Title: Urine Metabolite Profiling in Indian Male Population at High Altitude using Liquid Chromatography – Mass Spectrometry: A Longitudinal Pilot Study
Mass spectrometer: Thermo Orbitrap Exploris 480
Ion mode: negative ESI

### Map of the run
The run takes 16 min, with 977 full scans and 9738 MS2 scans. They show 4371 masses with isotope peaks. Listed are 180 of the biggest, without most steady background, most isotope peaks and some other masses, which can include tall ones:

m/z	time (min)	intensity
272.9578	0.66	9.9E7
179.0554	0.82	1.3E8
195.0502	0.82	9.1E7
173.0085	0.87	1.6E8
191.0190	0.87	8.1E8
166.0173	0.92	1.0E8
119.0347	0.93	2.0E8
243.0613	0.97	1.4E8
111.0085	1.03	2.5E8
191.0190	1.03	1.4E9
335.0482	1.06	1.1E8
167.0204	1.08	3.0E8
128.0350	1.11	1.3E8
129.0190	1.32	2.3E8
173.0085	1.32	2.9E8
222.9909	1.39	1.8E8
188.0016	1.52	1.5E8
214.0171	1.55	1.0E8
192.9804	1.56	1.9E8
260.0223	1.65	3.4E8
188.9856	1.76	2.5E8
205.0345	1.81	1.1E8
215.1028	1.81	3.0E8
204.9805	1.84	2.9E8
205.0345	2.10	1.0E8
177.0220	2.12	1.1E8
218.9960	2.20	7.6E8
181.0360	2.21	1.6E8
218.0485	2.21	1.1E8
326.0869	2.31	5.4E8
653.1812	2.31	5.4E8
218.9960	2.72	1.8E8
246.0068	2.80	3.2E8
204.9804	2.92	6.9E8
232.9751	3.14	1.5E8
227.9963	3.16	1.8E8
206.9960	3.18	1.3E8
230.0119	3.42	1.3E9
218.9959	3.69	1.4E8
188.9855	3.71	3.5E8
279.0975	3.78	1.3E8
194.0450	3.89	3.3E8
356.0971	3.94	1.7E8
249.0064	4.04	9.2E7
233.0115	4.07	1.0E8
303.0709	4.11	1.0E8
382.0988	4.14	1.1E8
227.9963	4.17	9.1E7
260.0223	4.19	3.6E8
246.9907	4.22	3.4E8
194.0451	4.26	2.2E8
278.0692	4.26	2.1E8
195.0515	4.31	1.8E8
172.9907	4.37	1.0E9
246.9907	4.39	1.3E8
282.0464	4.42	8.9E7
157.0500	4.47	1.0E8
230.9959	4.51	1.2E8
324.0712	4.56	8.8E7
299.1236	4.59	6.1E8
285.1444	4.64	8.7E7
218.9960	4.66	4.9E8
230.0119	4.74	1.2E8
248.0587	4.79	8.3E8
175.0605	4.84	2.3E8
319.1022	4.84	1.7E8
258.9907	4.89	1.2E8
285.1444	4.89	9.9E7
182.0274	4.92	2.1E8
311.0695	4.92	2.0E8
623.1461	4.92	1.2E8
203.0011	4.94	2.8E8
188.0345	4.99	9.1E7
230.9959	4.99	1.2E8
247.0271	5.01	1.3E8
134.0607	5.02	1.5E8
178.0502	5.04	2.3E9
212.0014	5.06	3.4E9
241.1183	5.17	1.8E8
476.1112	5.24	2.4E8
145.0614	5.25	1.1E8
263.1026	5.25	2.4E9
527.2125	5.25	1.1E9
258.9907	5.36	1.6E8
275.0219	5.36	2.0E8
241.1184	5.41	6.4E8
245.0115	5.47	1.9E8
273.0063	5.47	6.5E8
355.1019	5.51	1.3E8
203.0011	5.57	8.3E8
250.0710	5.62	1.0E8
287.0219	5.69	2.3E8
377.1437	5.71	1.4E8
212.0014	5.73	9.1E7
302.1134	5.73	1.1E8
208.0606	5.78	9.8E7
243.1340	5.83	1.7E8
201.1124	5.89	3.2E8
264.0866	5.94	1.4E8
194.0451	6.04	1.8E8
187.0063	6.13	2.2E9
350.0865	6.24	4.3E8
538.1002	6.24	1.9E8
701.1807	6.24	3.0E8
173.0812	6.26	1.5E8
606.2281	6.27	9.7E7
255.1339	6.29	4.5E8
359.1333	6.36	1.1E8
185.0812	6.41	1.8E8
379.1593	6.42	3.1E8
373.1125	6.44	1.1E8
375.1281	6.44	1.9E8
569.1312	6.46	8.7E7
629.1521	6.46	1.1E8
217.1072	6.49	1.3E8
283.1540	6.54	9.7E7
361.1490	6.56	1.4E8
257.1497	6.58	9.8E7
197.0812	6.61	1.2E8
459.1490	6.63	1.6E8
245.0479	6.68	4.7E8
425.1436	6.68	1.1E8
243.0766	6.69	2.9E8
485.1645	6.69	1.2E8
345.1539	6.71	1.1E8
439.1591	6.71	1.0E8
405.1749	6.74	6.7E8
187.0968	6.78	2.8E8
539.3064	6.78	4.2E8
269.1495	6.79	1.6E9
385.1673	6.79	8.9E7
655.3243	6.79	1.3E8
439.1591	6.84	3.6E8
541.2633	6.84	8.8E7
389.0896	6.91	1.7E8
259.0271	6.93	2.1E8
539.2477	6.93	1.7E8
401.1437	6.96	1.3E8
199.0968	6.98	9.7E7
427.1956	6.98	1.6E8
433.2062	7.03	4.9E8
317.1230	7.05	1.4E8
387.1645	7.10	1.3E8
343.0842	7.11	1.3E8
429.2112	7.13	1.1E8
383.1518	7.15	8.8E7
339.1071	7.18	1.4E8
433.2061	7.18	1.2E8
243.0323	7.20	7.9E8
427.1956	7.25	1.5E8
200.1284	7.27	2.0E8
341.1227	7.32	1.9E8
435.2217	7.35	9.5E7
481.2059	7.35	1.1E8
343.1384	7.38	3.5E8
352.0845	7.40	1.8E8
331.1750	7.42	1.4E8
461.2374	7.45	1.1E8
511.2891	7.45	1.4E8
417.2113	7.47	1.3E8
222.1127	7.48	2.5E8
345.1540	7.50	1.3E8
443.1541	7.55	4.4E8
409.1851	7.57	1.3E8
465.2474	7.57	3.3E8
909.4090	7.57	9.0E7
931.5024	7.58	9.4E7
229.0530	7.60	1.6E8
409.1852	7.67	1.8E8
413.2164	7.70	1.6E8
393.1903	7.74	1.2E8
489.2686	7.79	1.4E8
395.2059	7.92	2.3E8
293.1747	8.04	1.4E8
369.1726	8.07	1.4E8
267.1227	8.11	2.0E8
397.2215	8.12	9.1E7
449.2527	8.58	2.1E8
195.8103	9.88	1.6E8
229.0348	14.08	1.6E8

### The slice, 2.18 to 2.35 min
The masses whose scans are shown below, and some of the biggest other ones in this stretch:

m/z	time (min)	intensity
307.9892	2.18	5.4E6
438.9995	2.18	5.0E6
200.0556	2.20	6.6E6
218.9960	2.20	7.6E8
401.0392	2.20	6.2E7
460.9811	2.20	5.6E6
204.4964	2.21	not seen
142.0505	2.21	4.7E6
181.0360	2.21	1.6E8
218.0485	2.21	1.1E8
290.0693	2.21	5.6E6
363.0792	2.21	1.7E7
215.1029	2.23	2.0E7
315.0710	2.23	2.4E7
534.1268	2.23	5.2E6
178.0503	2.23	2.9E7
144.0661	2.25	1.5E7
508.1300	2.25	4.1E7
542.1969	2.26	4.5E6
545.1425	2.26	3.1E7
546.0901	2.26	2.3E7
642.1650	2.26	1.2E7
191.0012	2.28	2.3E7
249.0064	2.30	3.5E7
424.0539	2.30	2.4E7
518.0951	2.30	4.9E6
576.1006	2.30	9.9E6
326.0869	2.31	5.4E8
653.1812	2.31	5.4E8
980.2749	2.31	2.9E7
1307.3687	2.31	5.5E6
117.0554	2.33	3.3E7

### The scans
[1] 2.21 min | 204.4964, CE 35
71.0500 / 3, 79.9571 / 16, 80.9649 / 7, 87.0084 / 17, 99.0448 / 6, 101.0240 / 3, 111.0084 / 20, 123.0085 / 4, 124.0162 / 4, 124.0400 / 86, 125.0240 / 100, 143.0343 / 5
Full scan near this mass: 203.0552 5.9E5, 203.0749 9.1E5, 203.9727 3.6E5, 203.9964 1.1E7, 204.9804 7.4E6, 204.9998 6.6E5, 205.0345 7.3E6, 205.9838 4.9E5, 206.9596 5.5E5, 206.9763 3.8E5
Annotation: Formula: undetermined. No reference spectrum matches.

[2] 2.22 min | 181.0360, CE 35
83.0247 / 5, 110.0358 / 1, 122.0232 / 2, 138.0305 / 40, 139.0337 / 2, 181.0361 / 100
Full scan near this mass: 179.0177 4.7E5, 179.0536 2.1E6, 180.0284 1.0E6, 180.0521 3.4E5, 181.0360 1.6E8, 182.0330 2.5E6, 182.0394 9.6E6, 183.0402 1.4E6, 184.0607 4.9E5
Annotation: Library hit: 1-methyluric acid; C6H6N4O3; [M-H]-; Cn1c(=O)[nH]c2[nH]c(=O)[nH]c2c1=O.
Peak assignments: 181.0361 = C6H5N4O3- (precursor) | 138.0305 = C5H4N3O2- loss of HNCO | 110.0358 = C4H4N3O- loss of C2HNO2 | 83.0247 = C3H3N2O- loss of C3H2N2O2

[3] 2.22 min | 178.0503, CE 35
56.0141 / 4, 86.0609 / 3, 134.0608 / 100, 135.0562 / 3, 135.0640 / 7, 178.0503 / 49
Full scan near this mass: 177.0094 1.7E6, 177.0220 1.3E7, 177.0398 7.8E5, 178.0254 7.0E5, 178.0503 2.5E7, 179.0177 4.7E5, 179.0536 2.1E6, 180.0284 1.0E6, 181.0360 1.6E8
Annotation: Ion formula C9H8NO3-; adduct and structure open.
Peak assignments: 178.0503 = C9H8NO3- (precursor) | 134.0608 = C8H8NO- loss of CO2

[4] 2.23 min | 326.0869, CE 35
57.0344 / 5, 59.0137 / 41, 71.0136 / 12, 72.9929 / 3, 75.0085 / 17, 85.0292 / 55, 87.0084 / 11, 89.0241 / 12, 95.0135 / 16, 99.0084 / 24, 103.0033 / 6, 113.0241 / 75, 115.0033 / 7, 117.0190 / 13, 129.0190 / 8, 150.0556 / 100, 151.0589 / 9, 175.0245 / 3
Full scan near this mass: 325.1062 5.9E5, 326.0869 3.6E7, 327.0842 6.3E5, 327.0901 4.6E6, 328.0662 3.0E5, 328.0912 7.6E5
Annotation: Putatively Acetaminophen glucuronide (C14H17NO8, [M-H]-): CC(O)=Nc1ccc(OC2OC(C(=O)O)C(O)C(O)C2O)cc1 A positional isomer or stereoisomer could give the same spectrum.
Peak assignments: 175.0245 = C6H7O6- | 150.0556 = C8H8NO2- | 129.0190 = C5H5O4- | 117.0190 = C4H5O4- | 115.0033 = C4H3O4- | 113.0241 = C5H5O3- | 103.0033 = C3H3O4- | 99.0084 = C4H3O3- | 95.0135 = C5H3O2- | 89.0241 = C3H5O3- | 87.0084 = C3H3O3- | 85.0292 = C4H5O2- | 75.0085 = C2H3O3- | 72.9929 = C2HO3- | 71.0136 = C3H3O2- | 59.0137 = C2H3O2- | 57.0344 = C3H5O-

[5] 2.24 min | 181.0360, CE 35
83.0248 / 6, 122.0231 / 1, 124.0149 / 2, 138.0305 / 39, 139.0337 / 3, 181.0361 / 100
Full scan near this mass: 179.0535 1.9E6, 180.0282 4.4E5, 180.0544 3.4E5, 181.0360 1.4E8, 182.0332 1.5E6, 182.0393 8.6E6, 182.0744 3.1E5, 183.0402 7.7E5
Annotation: Ion formula C6H5N4O3-; adduct and structure open.
Peak assignments: 181.0361 = C6H5N4O3- (precursor) | 138.0305 = C5H4N3O2- loss of HNCO | 124.0149 = C4H2N3O2- loss of C2H3NO | 83.0248 = C3H3N2O- loss of C3H2N2O2

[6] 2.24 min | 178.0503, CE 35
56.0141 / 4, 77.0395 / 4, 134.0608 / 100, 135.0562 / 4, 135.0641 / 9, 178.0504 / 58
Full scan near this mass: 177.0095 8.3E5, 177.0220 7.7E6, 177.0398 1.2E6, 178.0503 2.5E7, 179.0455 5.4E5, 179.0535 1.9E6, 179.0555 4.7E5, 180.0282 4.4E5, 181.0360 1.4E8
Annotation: Ion formula C9H8NO3-; adduct and structure open.
Peak assignments: 178.0504 = C9H8NO3- (precursor) | 134.0608 = C8H8NO- loss of CO2 | 77.0395 = C6H5-

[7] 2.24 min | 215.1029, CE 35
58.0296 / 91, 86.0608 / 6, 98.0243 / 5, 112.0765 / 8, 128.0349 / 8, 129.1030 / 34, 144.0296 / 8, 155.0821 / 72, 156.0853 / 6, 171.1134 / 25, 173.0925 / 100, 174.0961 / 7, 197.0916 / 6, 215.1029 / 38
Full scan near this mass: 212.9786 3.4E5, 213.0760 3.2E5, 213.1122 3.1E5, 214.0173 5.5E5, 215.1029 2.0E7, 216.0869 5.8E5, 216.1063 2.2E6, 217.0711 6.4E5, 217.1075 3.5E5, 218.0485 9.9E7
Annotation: Ion formula C9H15N2O4-; adduct and structure open.
Peak assignments: 215.1029 = C9H15N2O4- (precursor) | 197.0916 = C9H13N2O3- loss of H2O | 173.0925 = C7H13N2O3- loss of C2H2O | 171.1134 = C8H15N2O2- loss of CO2 | 155.0821 = C7H11N2O2- loss of C2H4O2 | 144.0296 = C5H6NO4- loss of C4H9N | 129.1030 = C6H13N2O- loss of C3H2O3 | 128.0349 = C5H6NO3- loss of C4H9NO | 112.0765 = C6H10NO- | 98.0243 = C4H4NO2- | 86.0608 = C4H8NO- | 58.0296 = C2H4NO-

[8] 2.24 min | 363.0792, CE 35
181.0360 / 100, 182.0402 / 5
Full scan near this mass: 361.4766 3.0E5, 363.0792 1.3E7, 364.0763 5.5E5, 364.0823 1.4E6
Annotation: Comes out with scan 2, and together they fit one molecule, C6H6N4O3, as [M-H]- there and [2M-H]- here. The ion is then C12H11N8O6-.
Peak assignments: 181.0360 = C6H5N4O3-

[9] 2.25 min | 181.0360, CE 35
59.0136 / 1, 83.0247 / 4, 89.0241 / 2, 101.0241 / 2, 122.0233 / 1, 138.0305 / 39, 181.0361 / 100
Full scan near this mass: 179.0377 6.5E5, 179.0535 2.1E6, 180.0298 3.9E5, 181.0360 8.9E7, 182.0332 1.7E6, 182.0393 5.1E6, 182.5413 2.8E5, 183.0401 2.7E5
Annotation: Ion formula C6H5N4O3-; adduct and structure open. Class: Imidazopyrimidines.
Peak assignments: 181.0361 = C6H5N4O3- (precursor) | 138.0305 = C5H4N3O2- loss of HNCO | 83.0247 = C3H3N2O- loss of C3H2N2O2

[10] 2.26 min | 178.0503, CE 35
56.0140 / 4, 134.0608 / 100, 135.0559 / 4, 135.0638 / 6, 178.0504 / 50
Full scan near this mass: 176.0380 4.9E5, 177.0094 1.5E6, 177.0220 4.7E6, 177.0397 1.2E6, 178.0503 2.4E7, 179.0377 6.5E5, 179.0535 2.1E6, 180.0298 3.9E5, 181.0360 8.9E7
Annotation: Ion formula C9H8NO3-; adduct and structure open.
Peak assignments: 178.0504 = C9H8NO3- (precursor) | 134.0608 = C8H8NO- loss of CO2

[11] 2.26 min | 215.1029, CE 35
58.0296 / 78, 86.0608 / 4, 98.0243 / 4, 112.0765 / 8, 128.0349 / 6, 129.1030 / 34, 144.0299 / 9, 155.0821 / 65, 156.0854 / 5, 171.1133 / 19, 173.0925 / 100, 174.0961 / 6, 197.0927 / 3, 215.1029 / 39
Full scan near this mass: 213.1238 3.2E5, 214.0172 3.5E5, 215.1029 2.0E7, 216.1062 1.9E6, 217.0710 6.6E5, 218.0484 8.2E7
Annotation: Ion formula C9H15N2O4-; adduct and structure open. Class: Carboxylic acids and derivatives.
Peak assignments: 215.1029 = C9H15N2O4- (precursor) | 173.0925 = C7H13N2O3- loss of C2H2O | 171.1133 = C8H15N2O2- loss of CO2 | 155.0821 = C7H11N2O2- loss of C2H4O2 | 144.0299 = C5H6NO4- loss of C4H9N | 129.1030 = C6H13N2O- loss of C3H2O3 | 128.0349 = C5H6NO3- loss of C4H9NO | 112.0765 = C6H10NO- | 86.0608 = C4H8NO- | 58.0296 = C2H4NO-

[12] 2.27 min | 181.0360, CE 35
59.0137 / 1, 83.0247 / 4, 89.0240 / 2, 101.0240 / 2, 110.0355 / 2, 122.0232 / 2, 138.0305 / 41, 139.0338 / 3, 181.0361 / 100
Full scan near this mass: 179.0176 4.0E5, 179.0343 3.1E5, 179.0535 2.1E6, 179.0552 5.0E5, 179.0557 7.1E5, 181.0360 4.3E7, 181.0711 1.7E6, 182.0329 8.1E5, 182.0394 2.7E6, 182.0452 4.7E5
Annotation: Ion formula C6H5N4O3-; adduct and structure open. Class: Imidazopyrimidines.
Peak assignments: 181.0361 = C6H5N4O3- (precursor) | 138.0305 = C5H4N3O2- loss of HNCO | 110.0355 = C4H4N3O- loss of C2HNO2 | 83.0247 = C3H3N2O- loss of C3H2N2O2

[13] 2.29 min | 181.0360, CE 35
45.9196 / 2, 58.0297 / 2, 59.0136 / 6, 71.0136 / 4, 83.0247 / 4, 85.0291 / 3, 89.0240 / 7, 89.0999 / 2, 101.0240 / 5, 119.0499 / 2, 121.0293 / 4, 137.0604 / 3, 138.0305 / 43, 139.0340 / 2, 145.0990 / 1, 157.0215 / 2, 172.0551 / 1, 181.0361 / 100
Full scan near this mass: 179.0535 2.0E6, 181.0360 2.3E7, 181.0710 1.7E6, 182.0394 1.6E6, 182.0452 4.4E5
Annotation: Ion formula C6H5N4O3-; adduct and structure open. Class: Imidazopyrimidines.
Peak assignments: 181.0361 = C6H5N4O3- (precursor) | 138.0305 = C5H4N3O2- loss of HNCO | 85.0291 = C4H5O2- loss of C2N4O | 83.0247 = C3H3N2O- loss of C3H2N2O2 | 71.0136 = C3H3O2- | 59.0136 = C2H3O2-

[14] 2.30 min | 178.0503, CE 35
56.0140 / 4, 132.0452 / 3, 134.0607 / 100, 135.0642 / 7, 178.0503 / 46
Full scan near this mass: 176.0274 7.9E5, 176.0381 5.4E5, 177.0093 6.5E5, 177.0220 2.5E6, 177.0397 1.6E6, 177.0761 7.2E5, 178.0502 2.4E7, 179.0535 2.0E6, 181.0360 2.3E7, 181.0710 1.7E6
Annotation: Ion formula C9H8NO3-; adduct and structure open.
Peak assignments: 178.0503 = C9H8NO3- (precursor) | 134.0607 = C8H8NO- loss of CO2

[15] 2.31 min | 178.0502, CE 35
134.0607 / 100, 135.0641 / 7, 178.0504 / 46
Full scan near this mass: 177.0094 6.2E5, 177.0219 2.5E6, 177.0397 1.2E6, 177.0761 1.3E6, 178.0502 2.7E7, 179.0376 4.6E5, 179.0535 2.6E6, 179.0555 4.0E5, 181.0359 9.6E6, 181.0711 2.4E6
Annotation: Ion formula C9H8NO3-; adduct and structure open.
Peak assignments: 178.0504 = C9H8NO3- (precursor) | 134.0607 = C8H8NO- loss of CO2

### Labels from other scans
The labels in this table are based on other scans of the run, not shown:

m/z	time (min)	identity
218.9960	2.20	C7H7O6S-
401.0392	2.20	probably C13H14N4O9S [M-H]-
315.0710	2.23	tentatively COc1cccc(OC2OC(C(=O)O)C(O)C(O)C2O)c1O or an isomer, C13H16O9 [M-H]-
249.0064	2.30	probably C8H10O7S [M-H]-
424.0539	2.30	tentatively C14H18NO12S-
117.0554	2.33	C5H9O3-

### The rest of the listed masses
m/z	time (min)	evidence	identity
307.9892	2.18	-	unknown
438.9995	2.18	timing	probably [2M-H]- of the molecule that gives 218.9960 (C7H8O6S)
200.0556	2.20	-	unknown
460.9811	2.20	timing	probably [2M+Na-2H]- of the molecule that gives 218.9960 (C7H8O6S)
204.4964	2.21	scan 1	unknown
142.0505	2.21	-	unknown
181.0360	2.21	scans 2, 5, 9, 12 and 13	putatively 1-methyluric acid, C6H6N4O3 [M-H]-
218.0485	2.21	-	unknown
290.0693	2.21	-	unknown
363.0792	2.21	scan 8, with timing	probably [2M-H]- of the molecule that gives 181.0360 (putatively 1-methyluric acid)
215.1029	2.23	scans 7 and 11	C9H15N2O4-
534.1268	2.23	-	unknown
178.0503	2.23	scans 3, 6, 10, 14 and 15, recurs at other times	C9H8NO3- (perhaps background, or a peak's tail)
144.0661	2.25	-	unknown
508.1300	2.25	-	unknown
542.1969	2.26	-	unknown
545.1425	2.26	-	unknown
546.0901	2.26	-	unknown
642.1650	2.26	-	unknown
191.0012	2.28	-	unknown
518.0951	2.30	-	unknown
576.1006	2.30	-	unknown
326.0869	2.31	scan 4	putatively Acetaminophen glucuronide or an isomer, C14H17NO8 [M-H]-
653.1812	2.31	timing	probably [2M-H]- of the molecule that gives 326.0869 (putatively Acetaminophen glucuronide or an isomer)
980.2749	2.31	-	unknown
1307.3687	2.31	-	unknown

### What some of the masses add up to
- At 2.20 min, 3 masses probably come from one molecule, C7H8O6S: 218.9960 [M-H]-, 438.9995 [2M-H]- and 460.9811 [2M+Na-2H]-.
- At 2.21 min, 2 masses probably come from one molecule, putatively 1-methyluric acid (C6H6N4O3): 181.0360 [M-H]- and 363.0792 [2M-H]-.
- At 2.31 min, 2 masses probably come from one molecule, putatively Acetaminophen glucuronide or an isomer (C14H17NO8): 326.0869 [M-H]- and 653.1812 [2M-H]-.